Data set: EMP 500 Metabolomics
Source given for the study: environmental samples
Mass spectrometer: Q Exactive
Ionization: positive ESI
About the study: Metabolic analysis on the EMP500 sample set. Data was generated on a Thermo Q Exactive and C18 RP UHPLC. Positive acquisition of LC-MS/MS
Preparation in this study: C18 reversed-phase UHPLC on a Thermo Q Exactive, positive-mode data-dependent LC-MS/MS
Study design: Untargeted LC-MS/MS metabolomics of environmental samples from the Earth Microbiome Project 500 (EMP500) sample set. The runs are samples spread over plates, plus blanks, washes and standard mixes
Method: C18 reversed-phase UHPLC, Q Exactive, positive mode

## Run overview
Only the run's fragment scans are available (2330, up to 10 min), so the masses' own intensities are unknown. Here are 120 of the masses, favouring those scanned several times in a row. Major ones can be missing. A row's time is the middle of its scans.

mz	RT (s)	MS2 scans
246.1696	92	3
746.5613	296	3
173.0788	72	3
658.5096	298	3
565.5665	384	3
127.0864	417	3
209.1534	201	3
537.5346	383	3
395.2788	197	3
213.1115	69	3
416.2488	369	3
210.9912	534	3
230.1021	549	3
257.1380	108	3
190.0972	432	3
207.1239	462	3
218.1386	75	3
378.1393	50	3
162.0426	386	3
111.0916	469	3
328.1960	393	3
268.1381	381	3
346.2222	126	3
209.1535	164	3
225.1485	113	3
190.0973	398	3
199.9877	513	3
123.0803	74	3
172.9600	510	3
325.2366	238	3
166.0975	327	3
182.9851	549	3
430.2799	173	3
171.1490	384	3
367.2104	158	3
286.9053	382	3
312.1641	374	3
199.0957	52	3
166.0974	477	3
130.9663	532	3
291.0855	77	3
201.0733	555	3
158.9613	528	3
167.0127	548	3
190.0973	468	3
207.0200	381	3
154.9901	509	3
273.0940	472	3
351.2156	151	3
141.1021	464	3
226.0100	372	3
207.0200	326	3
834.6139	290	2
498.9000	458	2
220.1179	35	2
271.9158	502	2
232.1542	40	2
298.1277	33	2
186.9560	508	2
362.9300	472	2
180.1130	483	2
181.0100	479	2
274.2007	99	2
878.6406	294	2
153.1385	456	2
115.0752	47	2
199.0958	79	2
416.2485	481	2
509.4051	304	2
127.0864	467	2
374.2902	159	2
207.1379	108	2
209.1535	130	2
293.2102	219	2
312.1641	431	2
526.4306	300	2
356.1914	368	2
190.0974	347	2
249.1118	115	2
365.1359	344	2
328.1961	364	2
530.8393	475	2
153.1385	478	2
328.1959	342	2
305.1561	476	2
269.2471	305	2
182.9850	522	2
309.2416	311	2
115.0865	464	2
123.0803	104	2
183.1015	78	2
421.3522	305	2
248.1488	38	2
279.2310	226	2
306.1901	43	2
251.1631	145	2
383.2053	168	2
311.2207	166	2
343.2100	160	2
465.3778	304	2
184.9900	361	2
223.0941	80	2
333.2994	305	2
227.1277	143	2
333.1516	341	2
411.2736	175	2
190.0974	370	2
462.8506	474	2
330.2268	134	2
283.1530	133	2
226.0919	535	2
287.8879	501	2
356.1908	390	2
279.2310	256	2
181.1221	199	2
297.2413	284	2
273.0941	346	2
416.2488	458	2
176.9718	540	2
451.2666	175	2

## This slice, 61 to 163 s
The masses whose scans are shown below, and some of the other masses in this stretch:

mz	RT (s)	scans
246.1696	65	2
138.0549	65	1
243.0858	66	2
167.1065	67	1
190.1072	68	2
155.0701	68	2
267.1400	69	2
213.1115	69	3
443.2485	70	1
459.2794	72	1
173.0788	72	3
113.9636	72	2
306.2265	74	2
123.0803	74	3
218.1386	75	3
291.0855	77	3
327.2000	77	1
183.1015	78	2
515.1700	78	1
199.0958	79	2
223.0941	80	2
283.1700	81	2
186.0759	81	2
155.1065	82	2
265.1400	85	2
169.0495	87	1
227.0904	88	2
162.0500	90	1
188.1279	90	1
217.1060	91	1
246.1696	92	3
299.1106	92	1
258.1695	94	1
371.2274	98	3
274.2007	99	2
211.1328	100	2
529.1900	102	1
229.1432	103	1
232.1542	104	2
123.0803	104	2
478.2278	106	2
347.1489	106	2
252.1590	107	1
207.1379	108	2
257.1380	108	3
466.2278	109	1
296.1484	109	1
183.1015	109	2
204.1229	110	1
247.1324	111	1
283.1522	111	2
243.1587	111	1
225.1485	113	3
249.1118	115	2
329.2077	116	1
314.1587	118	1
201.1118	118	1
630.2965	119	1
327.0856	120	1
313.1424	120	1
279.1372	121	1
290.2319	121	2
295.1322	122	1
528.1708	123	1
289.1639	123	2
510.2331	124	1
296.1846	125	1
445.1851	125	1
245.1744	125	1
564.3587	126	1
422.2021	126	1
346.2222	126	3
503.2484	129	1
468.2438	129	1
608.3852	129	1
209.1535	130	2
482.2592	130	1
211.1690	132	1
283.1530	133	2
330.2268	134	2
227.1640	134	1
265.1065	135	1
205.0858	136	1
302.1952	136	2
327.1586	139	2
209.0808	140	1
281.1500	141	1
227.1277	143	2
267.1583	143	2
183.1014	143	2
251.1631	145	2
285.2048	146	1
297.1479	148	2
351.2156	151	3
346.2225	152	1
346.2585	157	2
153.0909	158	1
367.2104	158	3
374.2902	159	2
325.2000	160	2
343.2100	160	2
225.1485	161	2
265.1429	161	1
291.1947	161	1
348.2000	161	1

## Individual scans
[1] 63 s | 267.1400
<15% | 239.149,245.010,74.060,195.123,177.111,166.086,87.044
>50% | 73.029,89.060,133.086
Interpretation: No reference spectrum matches. No formula scored well. Fragments with one fitting formula: 89.060 C4H9O2+, 87.044 C4H7O2+, 73.029 C3H5O2+. Possible markers: 89.060 (polyethylene glycol unit).

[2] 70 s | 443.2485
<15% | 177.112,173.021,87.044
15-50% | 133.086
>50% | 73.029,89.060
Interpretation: Likely formula C19H38O11 ([M+H]+, ion C19H39O11+).
Chance of each structure for C19H38O11 [M+H]+: 0.17 O=COCCOCCOCCOCCOCCOCCOCCOCCOCCO (in silico); 0.05 O=C(O)CCOCCOCCOCCOCCOCCOCCOCCOCCO; 0.78 none of these

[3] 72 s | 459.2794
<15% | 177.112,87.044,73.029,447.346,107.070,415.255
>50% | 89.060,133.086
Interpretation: Tentatively decaethylene glycol, OCCOCCOCCOCCOCCOCCOCCOCCOCCOCCO (C20H42O11, [M+H]+). Likely class: Organooxygen compounds.
Chance of each structure for C20H42O11 [M+H]+: 0.67 decaethylene glycol, OCCOCCOCCOCCOCCOCCOCCOCCOCCOCCO; 0.33 none of these

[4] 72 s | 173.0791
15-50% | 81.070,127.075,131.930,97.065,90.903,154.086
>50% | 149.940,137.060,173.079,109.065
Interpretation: Best ion formula, uncertain: C6H14NaO4+. This scan alone may not settle the call.

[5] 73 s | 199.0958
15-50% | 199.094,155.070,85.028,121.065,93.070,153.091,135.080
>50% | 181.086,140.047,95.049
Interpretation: Composition C10H15O4+; not identified further. This scan alone may not settle the call.

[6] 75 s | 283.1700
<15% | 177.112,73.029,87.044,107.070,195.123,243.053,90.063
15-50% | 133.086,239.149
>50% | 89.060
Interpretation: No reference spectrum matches. No formula scored well. Fragments with one fitting formula: 133.086 C6H13O3+, 89.060 C4H9O2+, 87.044 C4H7O2+, 73.029 C3H5O2+. Possible markers: 133.086 (polyethylene glycol unit), 89.060 (polyethylene glycol unit).

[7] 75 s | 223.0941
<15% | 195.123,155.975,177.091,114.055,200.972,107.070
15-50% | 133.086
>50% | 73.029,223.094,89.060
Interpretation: Best ion formula, uncertain: C10H16NaO4+. Another ion of the same compound would help confirm this.

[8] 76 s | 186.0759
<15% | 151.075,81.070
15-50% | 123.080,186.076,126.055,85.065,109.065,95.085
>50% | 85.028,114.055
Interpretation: Fragment formulas: 126.055 C6H8NO2+, 114.055 C5H8NO2+, 85.065 C5H9O+, 85.028 C4H5O2+. Best ion formula, uncertain: C8H12NO4+.

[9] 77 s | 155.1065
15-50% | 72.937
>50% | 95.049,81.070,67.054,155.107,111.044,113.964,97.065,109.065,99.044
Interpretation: Likely formula C9H14O2 ([M+H]+, ion C9H15O2+).

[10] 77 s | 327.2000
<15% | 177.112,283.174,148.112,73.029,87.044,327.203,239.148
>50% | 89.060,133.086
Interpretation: [M+H]+ of C14H30O8, probably heptaethylene glycol, OCCOCCOCCOCCOCCOCCOCCO. Likely class: Organooxygen compounds.
Chance of each structure for C14H30O8 [M+H]+: 0.74 heptaethylene glycol, OCCOCCOCCOCCOCCOCCOCCO; 0.26 none of these

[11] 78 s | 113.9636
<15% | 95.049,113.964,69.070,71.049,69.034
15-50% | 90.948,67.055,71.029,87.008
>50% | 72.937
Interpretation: Reads as iron adduct ion (FeC2H4NO+).

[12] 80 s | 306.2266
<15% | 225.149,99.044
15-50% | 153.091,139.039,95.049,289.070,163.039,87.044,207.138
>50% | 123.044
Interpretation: Best ion formula, uncertain: C15H32NO5+. This scan alone may not settle the call.

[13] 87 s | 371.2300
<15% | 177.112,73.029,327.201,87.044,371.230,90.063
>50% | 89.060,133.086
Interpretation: Likely Octaethylene glycol, OCCOCCOCCOCCOCCOCCOCCOCCO or a close isomer (C16H34O9, [M+H]+).
Chance of each structure for C16H34O9 [M+H]+: 0.46 Octaethylene glycol, OCCOCCOCCOCCOCCOCCOCCOCCO; 0.54 none of these

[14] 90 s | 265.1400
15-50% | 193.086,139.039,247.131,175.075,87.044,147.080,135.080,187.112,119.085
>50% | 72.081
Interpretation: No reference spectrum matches. No formula scored well. Fragments with one fitting formula: 87.044 C4H7O2+, 72.081 C4H10N+.

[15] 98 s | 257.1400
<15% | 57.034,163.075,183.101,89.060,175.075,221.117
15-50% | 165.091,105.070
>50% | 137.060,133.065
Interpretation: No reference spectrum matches. No formula scored well. Fragments with one fitting formula: 105.070 C8H9+, 89.060 C4H9O2+, 57.034 C3H5O+.

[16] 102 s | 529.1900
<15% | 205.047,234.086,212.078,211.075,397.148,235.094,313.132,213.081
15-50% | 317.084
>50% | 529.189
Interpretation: Fragments: 317.084 C11H18NaO9+, 211.075 C14H11O2+, 205.047 C9H10NaO4+. Likely formula C22H34O13 ([M+Na]+, ion C22H34NaO13+).

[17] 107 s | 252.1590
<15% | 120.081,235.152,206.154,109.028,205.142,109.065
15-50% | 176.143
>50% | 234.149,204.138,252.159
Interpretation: Assigned ions: 234.149 C14H20NO2+, 204.138 C13H18NO+. Likely formula C14H21NO3 ([M+H]+, ion C14H22NO3+).

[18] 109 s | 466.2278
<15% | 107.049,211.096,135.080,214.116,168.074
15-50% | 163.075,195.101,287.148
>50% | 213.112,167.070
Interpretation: Likely formula C20H32O11 ([M+NH4]+, ion C20H36NO11+).
Chance of each structure for C20H32O11 [M+NH4]+: 0.14 COc1cc(CCCO)cc(OC)c1OC(CO)COC1OC(CO)C(O)C(O)C1O (in silico); 0.06 COc1cc(OC(CO)COC2OC(CO)C(O)C(O)C2O)c(OC)cc1CCCO; 0.80 none of these

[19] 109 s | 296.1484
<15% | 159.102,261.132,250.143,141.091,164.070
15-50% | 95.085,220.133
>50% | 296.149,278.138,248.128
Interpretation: Likely formula C15H21NO5 ([M+H]+, ion C15H22NO5+).
Chance of each structure for C15H21NO5 [M+H]+: 0.33 Streptoglutarimide G, CC(CO)C1OC(CC2CC(=O)N=C(O)C2)=CC(=O)C1C; 0.10 CC12OC(=O)C1(C(O)C1C=CCCC1)NC(=O)C2CCO; 0.03 Streptoglutarimide D, CC(CO)CC1(C)OC(CC2CC(=O)NC(=O)C2)=CC1=O; 0.03 CC1C=C(C(O)CC2CC(=O)N=C(O)C2)C(=O)C(CO)C1 (in silico); 0.51 none of these

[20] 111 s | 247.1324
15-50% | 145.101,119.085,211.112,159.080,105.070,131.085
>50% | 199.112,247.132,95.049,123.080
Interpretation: Fragment formulas: 199.112 C14H15O+, 123.080 C8H11O+, 95.049 C6H7O+. Composition C15H19O3+; not identified further.

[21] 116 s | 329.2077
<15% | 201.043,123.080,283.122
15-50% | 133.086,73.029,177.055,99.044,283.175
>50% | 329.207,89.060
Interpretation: Composition C16H29N2O5+; not identified further. Possibly formed in the source.

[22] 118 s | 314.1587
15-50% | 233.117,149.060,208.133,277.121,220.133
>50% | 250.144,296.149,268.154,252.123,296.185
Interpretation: Likely formula C15H23NO6 ([M+H]+, ion C15H24NO6+).

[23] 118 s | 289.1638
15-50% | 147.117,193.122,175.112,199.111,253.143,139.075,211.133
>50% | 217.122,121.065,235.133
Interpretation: Assigned ions: 217.122 C14H17O2+, 121.065 C8H9O+. Likely formula C14H24O6 ([M+H]+, ion C14H25O6+).
Chance of each structure for C14H24O6 [M+H]+: 0.30 3,10-dihydroxy-4,9-dimethyldodec-6-enedioic acid, CC(CC=CCC(C)C(O)CC(=O)O)C(O)CC(=O)O; 0.70 none of these

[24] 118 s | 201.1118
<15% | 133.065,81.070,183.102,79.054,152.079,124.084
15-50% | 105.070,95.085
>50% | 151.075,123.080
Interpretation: Level 3: related to the [M+H]+ ion of Cantharidin, CC12C(=O)OC(=O)C1(C)C1CCC2O1, with +H4 (+4.0313 Da). Ion C10H17O4+, neutral C10H16O4. Treat the relationship as a lead only.

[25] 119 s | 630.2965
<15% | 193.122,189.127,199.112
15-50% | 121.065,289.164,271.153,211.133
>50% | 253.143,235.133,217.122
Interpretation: Fragment formulas: 253.143 C14H21O4+, 235.133 C14H19O3+, 217.122 C14H17O2+, 121.065 C8H9O+. Likely formula C26H44O16 ([M+NH4]+, ion C26H48NO16+).
Chance of each structure for C26H44O16 [M+NH4]+: 0.17 CC(CC=CCC(C)C(CC(=O)O)OC1OC(CO)C(O)C(O)C1O)C(CC(=O)O)OC1OC(CO)C(O)C(O)C1O; 0.83 none of these

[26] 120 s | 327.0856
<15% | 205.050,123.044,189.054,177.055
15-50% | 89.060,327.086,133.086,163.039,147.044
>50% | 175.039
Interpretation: Assigned ions: 175.039 C10H7O3+, 163.039 C9H7O3+, 147.044 C9H7O2+. Composition C18H15O6+; not identified further. Likely class: Flavonoids.

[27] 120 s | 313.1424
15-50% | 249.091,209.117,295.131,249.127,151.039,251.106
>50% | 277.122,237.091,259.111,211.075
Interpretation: Assigned product ions: 277.122 C19H17O2+, 237.091 C16H13O2+. Composition C19H21O4+; not identified further.

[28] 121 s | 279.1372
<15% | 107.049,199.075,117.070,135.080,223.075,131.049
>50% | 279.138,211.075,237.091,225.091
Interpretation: Likely formula C19H18O2 ([M+H]+, ion C19H19O2+).

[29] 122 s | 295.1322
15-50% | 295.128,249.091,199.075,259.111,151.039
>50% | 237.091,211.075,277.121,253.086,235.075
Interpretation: Assigned product ions: 277.121 C19H17O2+, 253.086 C16H13O3+, 237.091 C16H13O2+, 211.075 C14H11O2+. Composition C19H19O3+; not identified further. Possibly formed in the source.

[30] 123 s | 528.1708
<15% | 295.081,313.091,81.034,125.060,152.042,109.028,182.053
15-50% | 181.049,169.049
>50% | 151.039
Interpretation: Likely formula C23H26O13 ([M+NH4]+, ion C23H30NO13+). Likely class: Tannins.

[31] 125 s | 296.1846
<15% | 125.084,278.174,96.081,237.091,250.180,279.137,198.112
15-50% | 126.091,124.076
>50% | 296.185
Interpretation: Assigned ions: 278.174 C16H24NO3+, 250.180 C15H24NO2+, 198.112 C10H16NO3+, 126.091 C7H12NO+, 124.076 C7H10NO+, 96.081 C6H10N+. Composition C16H26NO4+; not identified further.

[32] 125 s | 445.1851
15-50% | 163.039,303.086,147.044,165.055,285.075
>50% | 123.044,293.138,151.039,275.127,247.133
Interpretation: Composition C24H29O8+; not identified further. Likely class: Flavonoids.

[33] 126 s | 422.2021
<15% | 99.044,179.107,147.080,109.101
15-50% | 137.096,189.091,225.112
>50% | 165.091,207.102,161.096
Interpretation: Likely formula C18H28O10 ([M+NH4]+, ion C18H32NO10+).
Chance of each structure for C18H28O10 [M+NH4]+: 0.06 CC(=CC=CCC(C)C(O)CC(=O)O)C(=O)OC1OC(CO)C(O)C(O)C1O; 0.04 CC(=CC=CCC(C)C(CC(=O)O)OC1OC(CO)C(O)C(O)C1O)C(=O)O; 0.90 none of these

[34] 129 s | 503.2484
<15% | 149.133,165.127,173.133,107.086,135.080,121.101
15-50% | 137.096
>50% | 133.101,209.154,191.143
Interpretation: Composition C24H39O11+; not identified further. Likely class: Fatty Acyls.

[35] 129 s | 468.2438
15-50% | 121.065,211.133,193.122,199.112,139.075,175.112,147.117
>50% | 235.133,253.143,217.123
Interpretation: Assigned ions: 253.143 C14H21O4+, 235.133 C14H19O3+, 217.123 C14H17O2+, 211.133 C12H19O3+, 193.122 C12H17O2+, 121.065 C8H9O+. Likely formula C20H34O11 ([M+NH4]+, ion C20H38NO11+).

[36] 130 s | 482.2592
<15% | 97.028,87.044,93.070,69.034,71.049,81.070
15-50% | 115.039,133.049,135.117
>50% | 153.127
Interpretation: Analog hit: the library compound | CC(O)C=CC1C(C)CC(OC2OC(COC3OCC(O)(CO)C3O)C(O)C(O)C2O)CC1(C)C | [M+NH4]+ | delta -42.0470 | -C3H6. So [M+NH4]+ of C21H36O11. The formula is firmer than the structure.

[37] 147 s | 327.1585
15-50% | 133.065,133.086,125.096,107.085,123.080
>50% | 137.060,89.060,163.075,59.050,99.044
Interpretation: Best ion formula, uncertain: C20H23O4+.

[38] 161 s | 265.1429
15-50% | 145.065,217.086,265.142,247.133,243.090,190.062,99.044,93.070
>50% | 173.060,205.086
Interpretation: Composition C15H21O4+; not identified further. This scan alone may not settle the call.

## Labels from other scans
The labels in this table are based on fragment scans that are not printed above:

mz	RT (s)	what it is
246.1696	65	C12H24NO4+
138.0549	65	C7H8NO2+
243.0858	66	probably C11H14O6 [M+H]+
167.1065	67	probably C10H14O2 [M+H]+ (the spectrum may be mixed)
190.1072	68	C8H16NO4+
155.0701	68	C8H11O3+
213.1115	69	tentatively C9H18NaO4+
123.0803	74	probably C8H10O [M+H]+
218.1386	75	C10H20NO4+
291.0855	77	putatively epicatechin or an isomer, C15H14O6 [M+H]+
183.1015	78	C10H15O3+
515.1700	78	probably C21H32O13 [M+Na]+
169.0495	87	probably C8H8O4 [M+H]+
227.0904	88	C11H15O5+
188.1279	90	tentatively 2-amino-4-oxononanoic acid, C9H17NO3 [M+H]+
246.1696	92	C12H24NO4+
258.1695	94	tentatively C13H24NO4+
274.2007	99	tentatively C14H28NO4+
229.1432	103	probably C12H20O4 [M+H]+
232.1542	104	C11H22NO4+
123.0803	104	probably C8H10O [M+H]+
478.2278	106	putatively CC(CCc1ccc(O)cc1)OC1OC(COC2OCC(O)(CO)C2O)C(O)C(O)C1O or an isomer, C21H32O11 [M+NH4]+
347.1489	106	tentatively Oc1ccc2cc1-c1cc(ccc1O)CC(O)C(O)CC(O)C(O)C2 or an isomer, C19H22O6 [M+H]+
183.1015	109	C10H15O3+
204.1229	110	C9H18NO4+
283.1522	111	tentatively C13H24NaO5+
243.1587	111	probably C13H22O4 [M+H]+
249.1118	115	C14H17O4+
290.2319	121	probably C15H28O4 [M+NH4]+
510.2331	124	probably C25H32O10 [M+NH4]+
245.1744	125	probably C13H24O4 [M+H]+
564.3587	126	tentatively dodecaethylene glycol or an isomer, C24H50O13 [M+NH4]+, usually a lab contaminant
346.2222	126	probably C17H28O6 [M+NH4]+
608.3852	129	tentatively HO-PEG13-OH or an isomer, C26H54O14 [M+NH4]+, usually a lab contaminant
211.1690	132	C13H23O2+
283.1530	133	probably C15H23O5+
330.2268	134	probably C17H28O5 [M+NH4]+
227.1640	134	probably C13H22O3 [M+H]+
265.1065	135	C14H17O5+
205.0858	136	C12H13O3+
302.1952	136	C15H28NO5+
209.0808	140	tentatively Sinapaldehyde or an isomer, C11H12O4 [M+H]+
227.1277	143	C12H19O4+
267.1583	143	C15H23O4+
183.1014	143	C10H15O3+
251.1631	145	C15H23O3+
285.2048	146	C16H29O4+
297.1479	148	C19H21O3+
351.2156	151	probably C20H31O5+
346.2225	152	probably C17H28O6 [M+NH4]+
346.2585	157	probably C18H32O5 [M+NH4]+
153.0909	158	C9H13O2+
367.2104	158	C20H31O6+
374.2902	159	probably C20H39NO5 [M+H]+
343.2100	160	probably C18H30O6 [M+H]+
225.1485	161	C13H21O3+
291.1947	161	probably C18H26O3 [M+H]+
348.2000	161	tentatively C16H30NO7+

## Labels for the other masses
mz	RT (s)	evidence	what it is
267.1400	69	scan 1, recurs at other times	unassigned (perhaps background, or a peak's tail)
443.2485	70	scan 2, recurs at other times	probably C19H38O11 [M+H]+ (perhaps background, or a peak's tail)
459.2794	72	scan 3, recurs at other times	tentatively decaethylene glycol, C20H42O11 [M+H]+, usually a lab contaminant (perhaps background, or a peak's tail)
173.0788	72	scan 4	tentatively C6H14NaO4+
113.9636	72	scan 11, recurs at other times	probably an iron adduct ion (perhaps background, or a peak's tail)
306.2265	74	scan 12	tentatively C15H32NO5+
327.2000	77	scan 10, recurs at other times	likely heptaethylene glycol, C14H30O8 [M+H]+, usually a lab contaminant (perhaps background, or a peak's tail)
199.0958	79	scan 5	probably C10H15O4+
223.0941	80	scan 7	tentatively C10H16NaO4+
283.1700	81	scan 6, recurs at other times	unassigned (perhaps background, or a peak's tail)
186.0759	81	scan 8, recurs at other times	tentatively C8H12NO4+ (perhaps background, or a peak's tail)
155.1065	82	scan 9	probably C9H14O2 [M+H]+
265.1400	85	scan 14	unassigned
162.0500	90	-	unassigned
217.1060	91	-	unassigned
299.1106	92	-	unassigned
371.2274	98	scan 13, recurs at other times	likely Octaethylene glycol or an isomer, C16H34O9 [M+H]+, usually a lab contaminant (perhaps background, or a peak's tail)
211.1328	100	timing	probably [M+H-H2O]+ of the molecule that gives 229.1432 (C12H20O4)
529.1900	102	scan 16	probably C22H34O13 [M+Na]+
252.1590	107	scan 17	probably C14H21NO3 [M+H]+
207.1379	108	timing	probably [M+H-2H2O]+ of the molecule that gives 243.1587 (C13H22O4)
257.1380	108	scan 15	unassigned
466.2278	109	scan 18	probably C20H32O11 [M+NH4]+
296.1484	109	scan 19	probably C15H21NO5 [M+H]+
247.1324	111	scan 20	C15H19O3+
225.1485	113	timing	probably [M+H-H2O]+ of the molecule that gives 243.1587 (C13H22O4)
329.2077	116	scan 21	probably C16H29N2O5+
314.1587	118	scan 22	probably C15H23NO6 [M+H]+
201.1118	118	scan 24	probably C10H16O4 [M+H]+
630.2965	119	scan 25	probably C26H44O16 [M+NH4]+
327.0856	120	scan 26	C18H15O6+
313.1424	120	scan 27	C19H21O4+
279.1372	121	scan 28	probably C19H18O2 [M+H]+
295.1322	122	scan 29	C19H19O3+
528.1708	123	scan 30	probably C23H26O13 [M+NH4]+
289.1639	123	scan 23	probably C14H24O6 [M+H]+
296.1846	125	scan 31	C16H26NO4+
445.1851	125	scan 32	C24H29O8+
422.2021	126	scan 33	probably C18H28O10 [M+NH4]+
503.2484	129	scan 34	C24H39O11+
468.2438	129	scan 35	probably C20H34O11 [M+NH4]+
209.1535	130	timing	probably [M+H-H2O]+ of the molecule that gives 227.1640 (C13H22O3)
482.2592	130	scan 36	probably C21H36O11 [M+NH4]+
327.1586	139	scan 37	tentatively C20H23O4+
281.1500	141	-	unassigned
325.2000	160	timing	probably [M+H-H2O]+ of the molecule that gives 343.2100 (C18H30O6)
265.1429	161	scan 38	probably C15H21O4+

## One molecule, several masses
- At 103 s, 2 masses probably come from one molecule, C12H20O4: 229.1432 [M+H]+ and 211.1328 [M+H-H2O]+.
- At 111 s, 3 masses probably come from one molecule, C13H22O4: 243.1587 [M+H]+, 225.1485 [M+H-H2O]+ and 207.1379 [M+H-2H2O]+.
- At 134 s, 2 masses probably come from one molecule, C13H22O3: 227.1640 [M+H]+ and 209.1535 [M+H-H2O]+.
- At 160 s, 2 masses probably come from one molecule, C18H30O6: 343.2100 [M+H]+ and 325.2000 [M+H-H2O]+.